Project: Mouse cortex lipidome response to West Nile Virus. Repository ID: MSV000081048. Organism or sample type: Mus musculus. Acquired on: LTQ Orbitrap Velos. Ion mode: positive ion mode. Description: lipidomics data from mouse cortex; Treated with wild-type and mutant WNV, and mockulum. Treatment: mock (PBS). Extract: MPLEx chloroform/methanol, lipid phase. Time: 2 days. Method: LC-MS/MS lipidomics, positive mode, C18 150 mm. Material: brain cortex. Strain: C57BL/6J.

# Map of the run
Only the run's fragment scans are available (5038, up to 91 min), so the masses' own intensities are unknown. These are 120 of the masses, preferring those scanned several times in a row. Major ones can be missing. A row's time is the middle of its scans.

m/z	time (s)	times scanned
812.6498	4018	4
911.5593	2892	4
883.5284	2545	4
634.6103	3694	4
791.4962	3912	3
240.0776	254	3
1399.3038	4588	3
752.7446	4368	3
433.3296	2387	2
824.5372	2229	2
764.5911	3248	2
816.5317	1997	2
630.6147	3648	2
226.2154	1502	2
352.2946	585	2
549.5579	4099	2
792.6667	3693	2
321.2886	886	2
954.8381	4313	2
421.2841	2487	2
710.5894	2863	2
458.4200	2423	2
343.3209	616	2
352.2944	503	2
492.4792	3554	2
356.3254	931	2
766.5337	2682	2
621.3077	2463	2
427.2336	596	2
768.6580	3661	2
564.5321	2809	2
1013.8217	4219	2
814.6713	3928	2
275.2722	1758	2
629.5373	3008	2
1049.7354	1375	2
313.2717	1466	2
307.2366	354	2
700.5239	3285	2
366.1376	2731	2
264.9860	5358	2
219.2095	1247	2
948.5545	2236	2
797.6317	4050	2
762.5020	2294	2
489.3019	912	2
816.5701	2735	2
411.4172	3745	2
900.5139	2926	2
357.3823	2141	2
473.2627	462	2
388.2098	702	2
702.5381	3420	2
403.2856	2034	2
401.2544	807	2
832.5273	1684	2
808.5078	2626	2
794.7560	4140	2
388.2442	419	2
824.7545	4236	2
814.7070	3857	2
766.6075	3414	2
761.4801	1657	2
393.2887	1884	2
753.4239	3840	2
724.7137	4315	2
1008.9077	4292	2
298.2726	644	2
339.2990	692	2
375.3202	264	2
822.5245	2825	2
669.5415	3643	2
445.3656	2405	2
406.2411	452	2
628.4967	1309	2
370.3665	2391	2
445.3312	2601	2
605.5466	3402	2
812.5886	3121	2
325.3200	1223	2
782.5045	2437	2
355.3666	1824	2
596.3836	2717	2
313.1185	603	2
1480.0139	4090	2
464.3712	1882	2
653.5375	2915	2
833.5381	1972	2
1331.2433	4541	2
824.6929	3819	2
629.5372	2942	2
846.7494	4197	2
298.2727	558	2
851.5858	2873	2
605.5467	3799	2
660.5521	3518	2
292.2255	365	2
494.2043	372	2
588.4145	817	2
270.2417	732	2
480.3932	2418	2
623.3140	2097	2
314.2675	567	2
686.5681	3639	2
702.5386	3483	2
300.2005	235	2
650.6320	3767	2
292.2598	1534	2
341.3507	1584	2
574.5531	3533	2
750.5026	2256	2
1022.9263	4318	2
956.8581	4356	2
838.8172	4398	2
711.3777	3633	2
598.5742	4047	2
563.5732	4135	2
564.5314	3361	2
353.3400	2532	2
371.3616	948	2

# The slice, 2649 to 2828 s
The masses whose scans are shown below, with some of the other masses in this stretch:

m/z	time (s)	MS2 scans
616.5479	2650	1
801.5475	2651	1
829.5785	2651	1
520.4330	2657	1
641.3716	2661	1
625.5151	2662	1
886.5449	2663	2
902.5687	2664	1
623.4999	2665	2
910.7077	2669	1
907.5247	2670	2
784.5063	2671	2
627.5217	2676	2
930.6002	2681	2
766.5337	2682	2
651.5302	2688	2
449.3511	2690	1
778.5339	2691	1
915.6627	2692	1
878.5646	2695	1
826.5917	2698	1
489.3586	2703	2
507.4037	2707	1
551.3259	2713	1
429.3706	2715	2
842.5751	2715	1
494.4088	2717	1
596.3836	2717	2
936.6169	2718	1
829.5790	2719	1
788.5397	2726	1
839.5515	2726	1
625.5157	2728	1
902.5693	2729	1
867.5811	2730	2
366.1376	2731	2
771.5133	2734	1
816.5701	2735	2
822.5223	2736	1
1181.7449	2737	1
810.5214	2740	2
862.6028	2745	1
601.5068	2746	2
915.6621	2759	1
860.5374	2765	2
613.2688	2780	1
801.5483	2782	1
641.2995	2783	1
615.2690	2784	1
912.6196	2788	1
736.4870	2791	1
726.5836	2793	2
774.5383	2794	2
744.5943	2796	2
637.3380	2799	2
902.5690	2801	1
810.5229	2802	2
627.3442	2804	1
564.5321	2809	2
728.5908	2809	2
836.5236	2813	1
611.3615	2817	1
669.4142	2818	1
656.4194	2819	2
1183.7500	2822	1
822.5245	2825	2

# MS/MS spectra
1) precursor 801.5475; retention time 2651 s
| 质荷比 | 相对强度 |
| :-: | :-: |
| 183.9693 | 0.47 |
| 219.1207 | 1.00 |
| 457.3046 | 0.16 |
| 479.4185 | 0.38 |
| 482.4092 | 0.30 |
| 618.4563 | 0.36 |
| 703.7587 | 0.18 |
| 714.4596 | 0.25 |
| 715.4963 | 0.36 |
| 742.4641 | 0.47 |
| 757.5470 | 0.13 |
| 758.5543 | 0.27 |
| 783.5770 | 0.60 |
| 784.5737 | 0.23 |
Tentative composition C48H73N4O6+. This ion alone may not settle the call.

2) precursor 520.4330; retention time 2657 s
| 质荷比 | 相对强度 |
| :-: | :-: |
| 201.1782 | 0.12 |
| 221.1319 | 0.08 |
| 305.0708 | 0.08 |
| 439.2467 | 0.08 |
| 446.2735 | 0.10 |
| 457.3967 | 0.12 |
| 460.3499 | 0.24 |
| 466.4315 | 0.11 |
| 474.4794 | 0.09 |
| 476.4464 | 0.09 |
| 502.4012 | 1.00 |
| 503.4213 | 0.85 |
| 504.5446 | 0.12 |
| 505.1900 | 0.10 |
Tentative composition C32H58NO4+. A better scan would help confirm this.

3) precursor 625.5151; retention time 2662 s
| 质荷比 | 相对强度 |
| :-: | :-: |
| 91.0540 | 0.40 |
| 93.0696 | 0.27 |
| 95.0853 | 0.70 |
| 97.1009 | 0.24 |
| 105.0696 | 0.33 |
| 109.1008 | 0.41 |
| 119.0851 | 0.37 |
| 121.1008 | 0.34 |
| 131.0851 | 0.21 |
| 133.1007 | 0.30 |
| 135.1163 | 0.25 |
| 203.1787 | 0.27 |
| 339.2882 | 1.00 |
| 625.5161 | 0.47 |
Fragments: 339.2882 C21H39O3+, 95.0853 C7H11+. Ion C41H69O4+, likely [M+H-H2O]+ of C41H70O5; structure open. Confidence 0.98. Class: Glycerolipids.

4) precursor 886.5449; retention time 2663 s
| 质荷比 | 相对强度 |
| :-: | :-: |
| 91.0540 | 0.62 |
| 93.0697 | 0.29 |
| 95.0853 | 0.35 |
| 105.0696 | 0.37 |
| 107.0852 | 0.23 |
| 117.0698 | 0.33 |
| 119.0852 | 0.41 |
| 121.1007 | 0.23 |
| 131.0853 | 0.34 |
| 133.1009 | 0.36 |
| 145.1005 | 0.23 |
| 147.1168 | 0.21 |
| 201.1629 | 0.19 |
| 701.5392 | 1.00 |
Low-mass fragments fit 133.1009 C10H13+, 119.0852 C9H11+, 105.0696 C8H9+, 95.0853 C7H11+, 91.0540 C7H7+.

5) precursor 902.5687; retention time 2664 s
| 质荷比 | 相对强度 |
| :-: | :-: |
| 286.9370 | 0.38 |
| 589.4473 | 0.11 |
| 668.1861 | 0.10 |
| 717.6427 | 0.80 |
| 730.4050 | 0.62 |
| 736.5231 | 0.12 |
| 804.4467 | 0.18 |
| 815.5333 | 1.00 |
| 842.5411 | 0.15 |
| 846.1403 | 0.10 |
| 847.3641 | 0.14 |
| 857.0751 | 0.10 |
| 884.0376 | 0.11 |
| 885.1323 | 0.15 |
Tentative composition C47H85NO13P+. This ion alone may not settle the call.

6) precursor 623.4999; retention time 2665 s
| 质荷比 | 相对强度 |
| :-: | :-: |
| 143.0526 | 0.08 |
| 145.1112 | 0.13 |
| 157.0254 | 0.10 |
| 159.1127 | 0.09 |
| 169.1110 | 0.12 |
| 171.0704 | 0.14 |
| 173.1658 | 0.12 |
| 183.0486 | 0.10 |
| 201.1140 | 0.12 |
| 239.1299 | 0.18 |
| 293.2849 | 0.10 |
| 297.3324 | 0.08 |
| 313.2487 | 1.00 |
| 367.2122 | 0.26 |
Composition C41H67O4+; not identified further. A better scan would help confirm this. Much of the strong signal is not assigned to this ion.

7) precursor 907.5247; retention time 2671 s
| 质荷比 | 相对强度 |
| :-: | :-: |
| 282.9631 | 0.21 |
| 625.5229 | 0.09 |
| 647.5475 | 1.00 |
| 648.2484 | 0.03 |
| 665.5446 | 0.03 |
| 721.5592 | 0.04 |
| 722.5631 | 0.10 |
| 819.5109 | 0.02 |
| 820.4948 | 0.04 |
Ion C47H81NaO13P+, likely [M+Na]+ of C47H81O13P; structure open. A better scan would help confirm this. Confidence 0.91.

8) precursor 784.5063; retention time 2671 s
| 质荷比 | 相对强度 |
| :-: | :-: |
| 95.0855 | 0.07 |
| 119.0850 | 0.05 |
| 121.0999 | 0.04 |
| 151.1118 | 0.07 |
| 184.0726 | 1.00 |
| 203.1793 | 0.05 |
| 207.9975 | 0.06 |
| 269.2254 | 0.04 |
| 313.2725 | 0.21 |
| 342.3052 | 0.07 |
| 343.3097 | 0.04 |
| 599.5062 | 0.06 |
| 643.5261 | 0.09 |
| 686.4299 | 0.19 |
Ion C42H75NO10P+, likely [M+H]+ of C42H74NO10P; structure open. Confidence 0.95. Class: Glycerophospholipids.

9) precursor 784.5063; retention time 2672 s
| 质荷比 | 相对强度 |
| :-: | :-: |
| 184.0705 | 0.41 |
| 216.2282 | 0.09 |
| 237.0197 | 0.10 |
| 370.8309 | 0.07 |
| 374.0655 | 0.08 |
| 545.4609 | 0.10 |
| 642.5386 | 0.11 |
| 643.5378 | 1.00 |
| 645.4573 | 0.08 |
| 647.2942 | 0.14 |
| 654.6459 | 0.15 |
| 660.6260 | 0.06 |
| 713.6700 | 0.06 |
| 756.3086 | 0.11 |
Composition C42H75NO10P+; not identified further. A better scan would help confirm this.

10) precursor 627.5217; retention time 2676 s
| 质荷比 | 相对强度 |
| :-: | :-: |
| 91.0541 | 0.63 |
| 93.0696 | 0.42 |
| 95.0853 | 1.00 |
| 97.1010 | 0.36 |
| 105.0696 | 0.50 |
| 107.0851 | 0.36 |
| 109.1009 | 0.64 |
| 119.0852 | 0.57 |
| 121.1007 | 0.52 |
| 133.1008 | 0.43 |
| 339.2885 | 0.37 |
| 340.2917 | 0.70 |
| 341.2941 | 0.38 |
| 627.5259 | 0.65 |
Low-mass fragments fit 121.1007 C9H13+, 119.0852 C9H11+, 109.1009 C8H13+, 95.0853 C7H11+, 91.0541 C7H7+.

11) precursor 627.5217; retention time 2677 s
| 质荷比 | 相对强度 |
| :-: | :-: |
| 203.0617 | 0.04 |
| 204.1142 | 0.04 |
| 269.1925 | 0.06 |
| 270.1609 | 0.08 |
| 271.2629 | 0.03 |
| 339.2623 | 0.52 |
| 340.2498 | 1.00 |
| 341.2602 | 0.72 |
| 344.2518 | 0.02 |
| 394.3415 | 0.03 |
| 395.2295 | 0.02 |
Tentative composition C41H69O4+. The selected precursor is its M+2 isotope peak.

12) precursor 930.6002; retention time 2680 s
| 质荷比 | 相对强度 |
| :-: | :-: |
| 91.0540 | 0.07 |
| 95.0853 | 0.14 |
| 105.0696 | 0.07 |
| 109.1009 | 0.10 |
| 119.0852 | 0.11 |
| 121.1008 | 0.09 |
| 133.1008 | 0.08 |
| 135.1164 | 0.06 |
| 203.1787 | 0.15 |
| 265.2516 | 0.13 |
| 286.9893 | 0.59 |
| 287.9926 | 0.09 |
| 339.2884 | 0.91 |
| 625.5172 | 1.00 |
Peaks explained: 339.2884 C21H39O3+, 265.2516 C18H33O+, 203.1787 C15H23+, 119.0852 C9H11+, 109.1009 C8H13+, 95.0853 C7H11+. A weak lead: PI 40:5, C49H85O13P, [M+NH4]+. Confidence 0.53.

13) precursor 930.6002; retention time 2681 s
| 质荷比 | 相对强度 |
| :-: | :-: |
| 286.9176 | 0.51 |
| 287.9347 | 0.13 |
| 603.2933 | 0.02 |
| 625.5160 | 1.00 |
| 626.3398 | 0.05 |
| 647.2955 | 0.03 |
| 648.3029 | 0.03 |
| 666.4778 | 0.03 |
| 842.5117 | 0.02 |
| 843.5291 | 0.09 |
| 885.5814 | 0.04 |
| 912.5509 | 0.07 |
Tentative composition C49H89NO13P+. A better scan would help confirm this. Confidence 0.70.

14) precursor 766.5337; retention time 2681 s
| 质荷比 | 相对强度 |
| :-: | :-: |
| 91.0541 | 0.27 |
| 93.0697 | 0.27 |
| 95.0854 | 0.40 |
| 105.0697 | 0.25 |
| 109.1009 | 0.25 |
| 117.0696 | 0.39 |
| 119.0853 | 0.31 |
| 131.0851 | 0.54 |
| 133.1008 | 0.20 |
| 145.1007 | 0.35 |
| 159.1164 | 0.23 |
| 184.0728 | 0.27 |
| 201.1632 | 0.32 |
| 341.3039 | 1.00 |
Composition C43H77NO8P+; not identified further. Confidence 1.00. Class: Glycerophospholipids.

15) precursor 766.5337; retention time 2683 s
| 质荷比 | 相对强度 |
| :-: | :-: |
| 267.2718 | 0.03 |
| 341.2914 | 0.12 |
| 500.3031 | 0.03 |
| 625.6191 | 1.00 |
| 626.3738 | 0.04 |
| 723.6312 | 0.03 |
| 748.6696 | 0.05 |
Composition C43H77NO8P+; not identified further. A better scan would help confirm this. Much of the strong signal is not assigned to this ion.

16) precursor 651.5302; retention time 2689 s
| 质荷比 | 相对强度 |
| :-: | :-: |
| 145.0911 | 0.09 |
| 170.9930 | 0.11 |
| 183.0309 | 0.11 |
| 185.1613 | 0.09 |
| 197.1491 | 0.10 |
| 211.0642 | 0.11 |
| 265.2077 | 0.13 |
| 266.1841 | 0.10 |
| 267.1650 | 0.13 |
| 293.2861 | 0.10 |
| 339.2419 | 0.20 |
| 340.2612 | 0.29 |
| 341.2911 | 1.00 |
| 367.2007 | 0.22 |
Composition C43H71O4+; not identified further. A better scan would help confirm this. Much of the strong signal is not assigned to this ion.

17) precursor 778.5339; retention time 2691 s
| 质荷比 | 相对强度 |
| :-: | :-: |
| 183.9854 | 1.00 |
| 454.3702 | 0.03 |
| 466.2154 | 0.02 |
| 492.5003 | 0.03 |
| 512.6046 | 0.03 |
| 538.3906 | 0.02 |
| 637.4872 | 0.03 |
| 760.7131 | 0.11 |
Tentative composition C44H77NO8P+. A better scan would help confirm this. Much of the strong signal is not assigned to this ion.

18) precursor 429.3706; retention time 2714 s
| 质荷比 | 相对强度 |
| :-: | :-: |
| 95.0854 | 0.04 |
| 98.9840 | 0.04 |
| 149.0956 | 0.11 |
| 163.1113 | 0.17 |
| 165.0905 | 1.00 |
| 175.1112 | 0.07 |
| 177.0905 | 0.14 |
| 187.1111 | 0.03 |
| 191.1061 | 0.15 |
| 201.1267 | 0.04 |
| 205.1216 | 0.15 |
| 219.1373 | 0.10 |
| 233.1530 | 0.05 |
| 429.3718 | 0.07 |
Fragment formulas: 165.0905 C10H13O2+, 163.1113 C11H15O+. Composition C29H49O2+; not identified further. Confidence 0.99. Class: Prenol lipids.

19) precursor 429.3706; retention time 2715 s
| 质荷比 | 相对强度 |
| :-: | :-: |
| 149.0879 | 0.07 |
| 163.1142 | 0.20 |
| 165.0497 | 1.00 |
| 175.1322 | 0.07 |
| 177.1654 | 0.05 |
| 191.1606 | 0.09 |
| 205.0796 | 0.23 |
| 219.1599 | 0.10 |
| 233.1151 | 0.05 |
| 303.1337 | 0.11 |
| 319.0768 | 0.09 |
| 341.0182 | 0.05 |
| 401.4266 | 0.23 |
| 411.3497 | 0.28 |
Composition C29H49O2+; not identified further. A better scan would help confirm this. Much of the strong signal is not assigned to this ion.

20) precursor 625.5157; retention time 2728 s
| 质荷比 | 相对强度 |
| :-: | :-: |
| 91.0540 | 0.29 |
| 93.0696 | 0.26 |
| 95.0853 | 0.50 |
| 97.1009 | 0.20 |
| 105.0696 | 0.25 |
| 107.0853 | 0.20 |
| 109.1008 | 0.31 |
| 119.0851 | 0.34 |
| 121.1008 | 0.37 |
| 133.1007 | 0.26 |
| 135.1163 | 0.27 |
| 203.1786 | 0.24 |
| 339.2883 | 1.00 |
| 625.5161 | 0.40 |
Assigned ions: 339.2883 C21H39O3+, 121.1008 C9H13+, 95.0853 C7H11+. Composition C41H69O4+; not identified further. Confidence 0.98. Class: Glycerolipids.

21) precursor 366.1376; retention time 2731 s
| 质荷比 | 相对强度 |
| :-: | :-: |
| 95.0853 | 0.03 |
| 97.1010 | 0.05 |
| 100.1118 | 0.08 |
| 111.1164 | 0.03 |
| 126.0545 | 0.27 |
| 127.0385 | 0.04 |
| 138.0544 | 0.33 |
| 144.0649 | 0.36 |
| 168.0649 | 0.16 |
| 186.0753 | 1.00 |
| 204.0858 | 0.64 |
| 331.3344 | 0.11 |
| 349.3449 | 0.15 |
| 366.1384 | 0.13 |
Composition C14H24NO10+; not identified further. Confidence 1.00.

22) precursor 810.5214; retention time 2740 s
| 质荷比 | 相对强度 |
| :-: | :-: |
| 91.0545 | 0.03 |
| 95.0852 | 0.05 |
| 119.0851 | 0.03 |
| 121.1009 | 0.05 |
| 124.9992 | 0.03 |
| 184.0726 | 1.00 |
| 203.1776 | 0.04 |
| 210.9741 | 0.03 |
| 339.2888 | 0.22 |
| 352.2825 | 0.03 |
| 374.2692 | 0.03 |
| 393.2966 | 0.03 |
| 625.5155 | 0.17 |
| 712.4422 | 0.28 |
Peaks explained: 339.2888 C21H39O3+, 184.0726 C5H15NO4P+, 121.1009 C9H13+. Ion C44H77NO10P+, likely [M+H]+ of C44H76NO10P; structure open. Confidence 0.92. Class: Glycerophospholipids.

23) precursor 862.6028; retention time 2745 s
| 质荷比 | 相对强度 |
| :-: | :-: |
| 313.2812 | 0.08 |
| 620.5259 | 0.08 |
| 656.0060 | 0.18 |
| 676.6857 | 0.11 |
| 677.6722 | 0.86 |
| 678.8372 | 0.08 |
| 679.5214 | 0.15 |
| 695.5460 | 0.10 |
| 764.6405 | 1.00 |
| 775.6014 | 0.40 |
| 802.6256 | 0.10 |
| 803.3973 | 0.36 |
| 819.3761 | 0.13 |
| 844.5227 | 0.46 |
A weak lead: SHexCer 40:1;O3, C46H89NO12S, [M+H-H2O]+.

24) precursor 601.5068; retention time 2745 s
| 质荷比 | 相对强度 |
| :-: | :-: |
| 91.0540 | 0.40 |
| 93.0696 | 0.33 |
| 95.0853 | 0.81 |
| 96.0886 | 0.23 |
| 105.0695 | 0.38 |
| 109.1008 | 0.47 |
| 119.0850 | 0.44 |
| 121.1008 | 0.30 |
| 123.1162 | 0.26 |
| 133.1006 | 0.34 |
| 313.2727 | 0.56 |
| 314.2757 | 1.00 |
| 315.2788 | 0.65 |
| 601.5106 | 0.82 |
Low-mass fragments fit 119.0850 C9H11+, 109.1008 C8H13+, 105.0695 C8H9+, 95.0853 C7H11+, 91.0540 C7H7+.

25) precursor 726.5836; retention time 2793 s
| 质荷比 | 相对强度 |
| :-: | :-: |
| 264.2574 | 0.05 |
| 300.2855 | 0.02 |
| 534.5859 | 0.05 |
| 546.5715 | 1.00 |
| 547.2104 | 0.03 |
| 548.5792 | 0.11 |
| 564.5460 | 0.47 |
Composition C42H80NO8+; not identified further. Confidence 0.98. Class: Sphingolipids. A better scan would help confirm this.

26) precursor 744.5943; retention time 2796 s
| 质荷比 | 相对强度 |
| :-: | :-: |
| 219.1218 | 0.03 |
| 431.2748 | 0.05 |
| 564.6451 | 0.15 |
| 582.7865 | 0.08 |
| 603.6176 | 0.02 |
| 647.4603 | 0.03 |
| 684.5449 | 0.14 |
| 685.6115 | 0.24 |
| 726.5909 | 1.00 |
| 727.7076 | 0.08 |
Tentative composition C42H82NO9+. A better scan would help confirm this.

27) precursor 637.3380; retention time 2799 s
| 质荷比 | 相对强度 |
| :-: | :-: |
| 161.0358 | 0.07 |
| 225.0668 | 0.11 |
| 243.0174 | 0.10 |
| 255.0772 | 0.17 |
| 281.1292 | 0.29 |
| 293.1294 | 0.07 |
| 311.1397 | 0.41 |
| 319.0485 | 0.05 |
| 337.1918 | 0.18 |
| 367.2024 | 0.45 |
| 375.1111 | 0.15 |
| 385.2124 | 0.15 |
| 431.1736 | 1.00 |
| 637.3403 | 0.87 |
Tentative formulas, best first: C34H55O7P2+, score 0.77. The first would be C34H54O7P2 as [M+H]+.

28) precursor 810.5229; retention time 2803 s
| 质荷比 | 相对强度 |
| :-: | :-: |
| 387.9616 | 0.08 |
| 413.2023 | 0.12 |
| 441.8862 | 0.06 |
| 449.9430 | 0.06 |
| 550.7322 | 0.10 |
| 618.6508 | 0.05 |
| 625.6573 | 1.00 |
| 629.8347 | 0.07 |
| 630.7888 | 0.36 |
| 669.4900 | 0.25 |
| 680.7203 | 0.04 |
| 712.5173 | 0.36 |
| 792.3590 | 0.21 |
Composition C44H77NO10P+; not identified further. A better scan would help confirm this. Much of the strong signal is not assigned to this ion.

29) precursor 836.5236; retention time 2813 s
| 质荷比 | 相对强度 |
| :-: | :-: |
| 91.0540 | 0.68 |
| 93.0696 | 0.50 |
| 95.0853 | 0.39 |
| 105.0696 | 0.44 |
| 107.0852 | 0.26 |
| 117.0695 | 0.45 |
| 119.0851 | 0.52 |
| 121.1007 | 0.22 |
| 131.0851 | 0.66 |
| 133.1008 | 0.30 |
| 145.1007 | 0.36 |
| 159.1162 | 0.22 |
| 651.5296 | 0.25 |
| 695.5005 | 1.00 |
Peaks explained: 131.0851 C10H11+, 91.0540 C7H7+. Composition C49H75NO8P+; not identified further. Confidence 1.00.

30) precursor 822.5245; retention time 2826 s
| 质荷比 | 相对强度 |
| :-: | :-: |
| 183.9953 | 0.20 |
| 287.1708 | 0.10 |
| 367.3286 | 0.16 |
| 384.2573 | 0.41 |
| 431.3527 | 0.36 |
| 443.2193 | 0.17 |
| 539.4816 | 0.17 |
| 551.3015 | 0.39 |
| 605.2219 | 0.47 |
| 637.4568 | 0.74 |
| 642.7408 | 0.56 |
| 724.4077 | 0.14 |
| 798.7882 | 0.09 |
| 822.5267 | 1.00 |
Composition C45H77NO10P+; not identified further. A better scan would help confirm this.

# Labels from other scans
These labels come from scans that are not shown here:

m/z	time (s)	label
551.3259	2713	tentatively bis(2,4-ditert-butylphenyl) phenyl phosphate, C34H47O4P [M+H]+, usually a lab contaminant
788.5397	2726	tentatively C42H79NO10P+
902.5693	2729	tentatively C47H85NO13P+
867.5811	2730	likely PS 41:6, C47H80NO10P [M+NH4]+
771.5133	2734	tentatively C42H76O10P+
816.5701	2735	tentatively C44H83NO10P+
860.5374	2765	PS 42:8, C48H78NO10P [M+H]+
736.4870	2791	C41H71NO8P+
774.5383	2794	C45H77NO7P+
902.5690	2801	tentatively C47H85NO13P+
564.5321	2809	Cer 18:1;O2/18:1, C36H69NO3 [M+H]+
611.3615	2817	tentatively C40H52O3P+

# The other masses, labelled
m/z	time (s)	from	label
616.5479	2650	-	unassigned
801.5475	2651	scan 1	tentatively C48H73N4O6+
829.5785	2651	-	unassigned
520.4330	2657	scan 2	tentatively C32H58NO4+
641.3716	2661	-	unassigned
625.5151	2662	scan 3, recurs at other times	probably C41H70O5 [M+H-H2O]+ (perhaps background, or a peak's tail)
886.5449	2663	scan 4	unassigned
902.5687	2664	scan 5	tentatively C47H85NO13P+
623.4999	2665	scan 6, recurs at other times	probably C41H67O4+ (the spectrum may be mixed) (perhaps background, or a peak's tail)
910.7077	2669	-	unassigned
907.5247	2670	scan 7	probably C47H81O13P [M+Na]+
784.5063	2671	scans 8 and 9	probably C42H74NO10P [M+H]+
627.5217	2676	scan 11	perhaps an isotope peak of C41H69O4+
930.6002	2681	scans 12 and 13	tentatively PI 40:5, C49H85O13P [M+NH4]+
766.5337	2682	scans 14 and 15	C43H77NO8P+
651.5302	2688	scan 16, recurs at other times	probably C43H71O4+ (the spectrum may be mixed) (perhaps background, or a peak's tail)
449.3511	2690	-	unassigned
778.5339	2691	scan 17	tentatively C44H77NO8P+ (the spectrum may be mixed)
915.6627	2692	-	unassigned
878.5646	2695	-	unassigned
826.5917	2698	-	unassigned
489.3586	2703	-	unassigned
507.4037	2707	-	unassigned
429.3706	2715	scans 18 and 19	C29H49O2+
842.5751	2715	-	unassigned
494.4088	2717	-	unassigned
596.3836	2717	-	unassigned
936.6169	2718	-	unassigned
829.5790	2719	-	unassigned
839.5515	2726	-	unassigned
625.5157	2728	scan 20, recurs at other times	C41H69O4+ (perhaps background, or a peak's tail)
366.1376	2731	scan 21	C14H24NO10+
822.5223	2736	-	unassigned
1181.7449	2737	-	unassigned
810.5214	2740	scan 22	probably C44H76NO10P [M+H]+
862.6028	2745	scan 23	tentatively SHexCer 40:1;O3, C46H89NO12S [M+H-H2O]+
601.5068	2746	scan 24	unassigned
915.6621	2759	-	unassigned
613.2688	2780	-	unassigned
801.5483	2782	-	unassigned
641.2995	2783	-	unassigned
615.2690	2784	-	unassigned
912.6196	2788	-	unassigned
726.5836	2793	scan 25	probably C42H80NO8+
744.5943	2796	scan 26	tentatively C42H82NO9+
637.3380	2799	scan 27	unassigned
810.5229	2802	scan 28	probably C44H77NO10P+ (the spectrum may be mixed)
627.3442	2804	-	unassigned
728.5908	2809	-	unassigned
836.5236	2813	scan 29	C49H75NO8P+
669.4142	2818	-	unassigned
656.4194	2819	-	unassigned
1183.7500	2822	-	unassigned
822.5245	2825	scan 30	probably C45H77NO10P+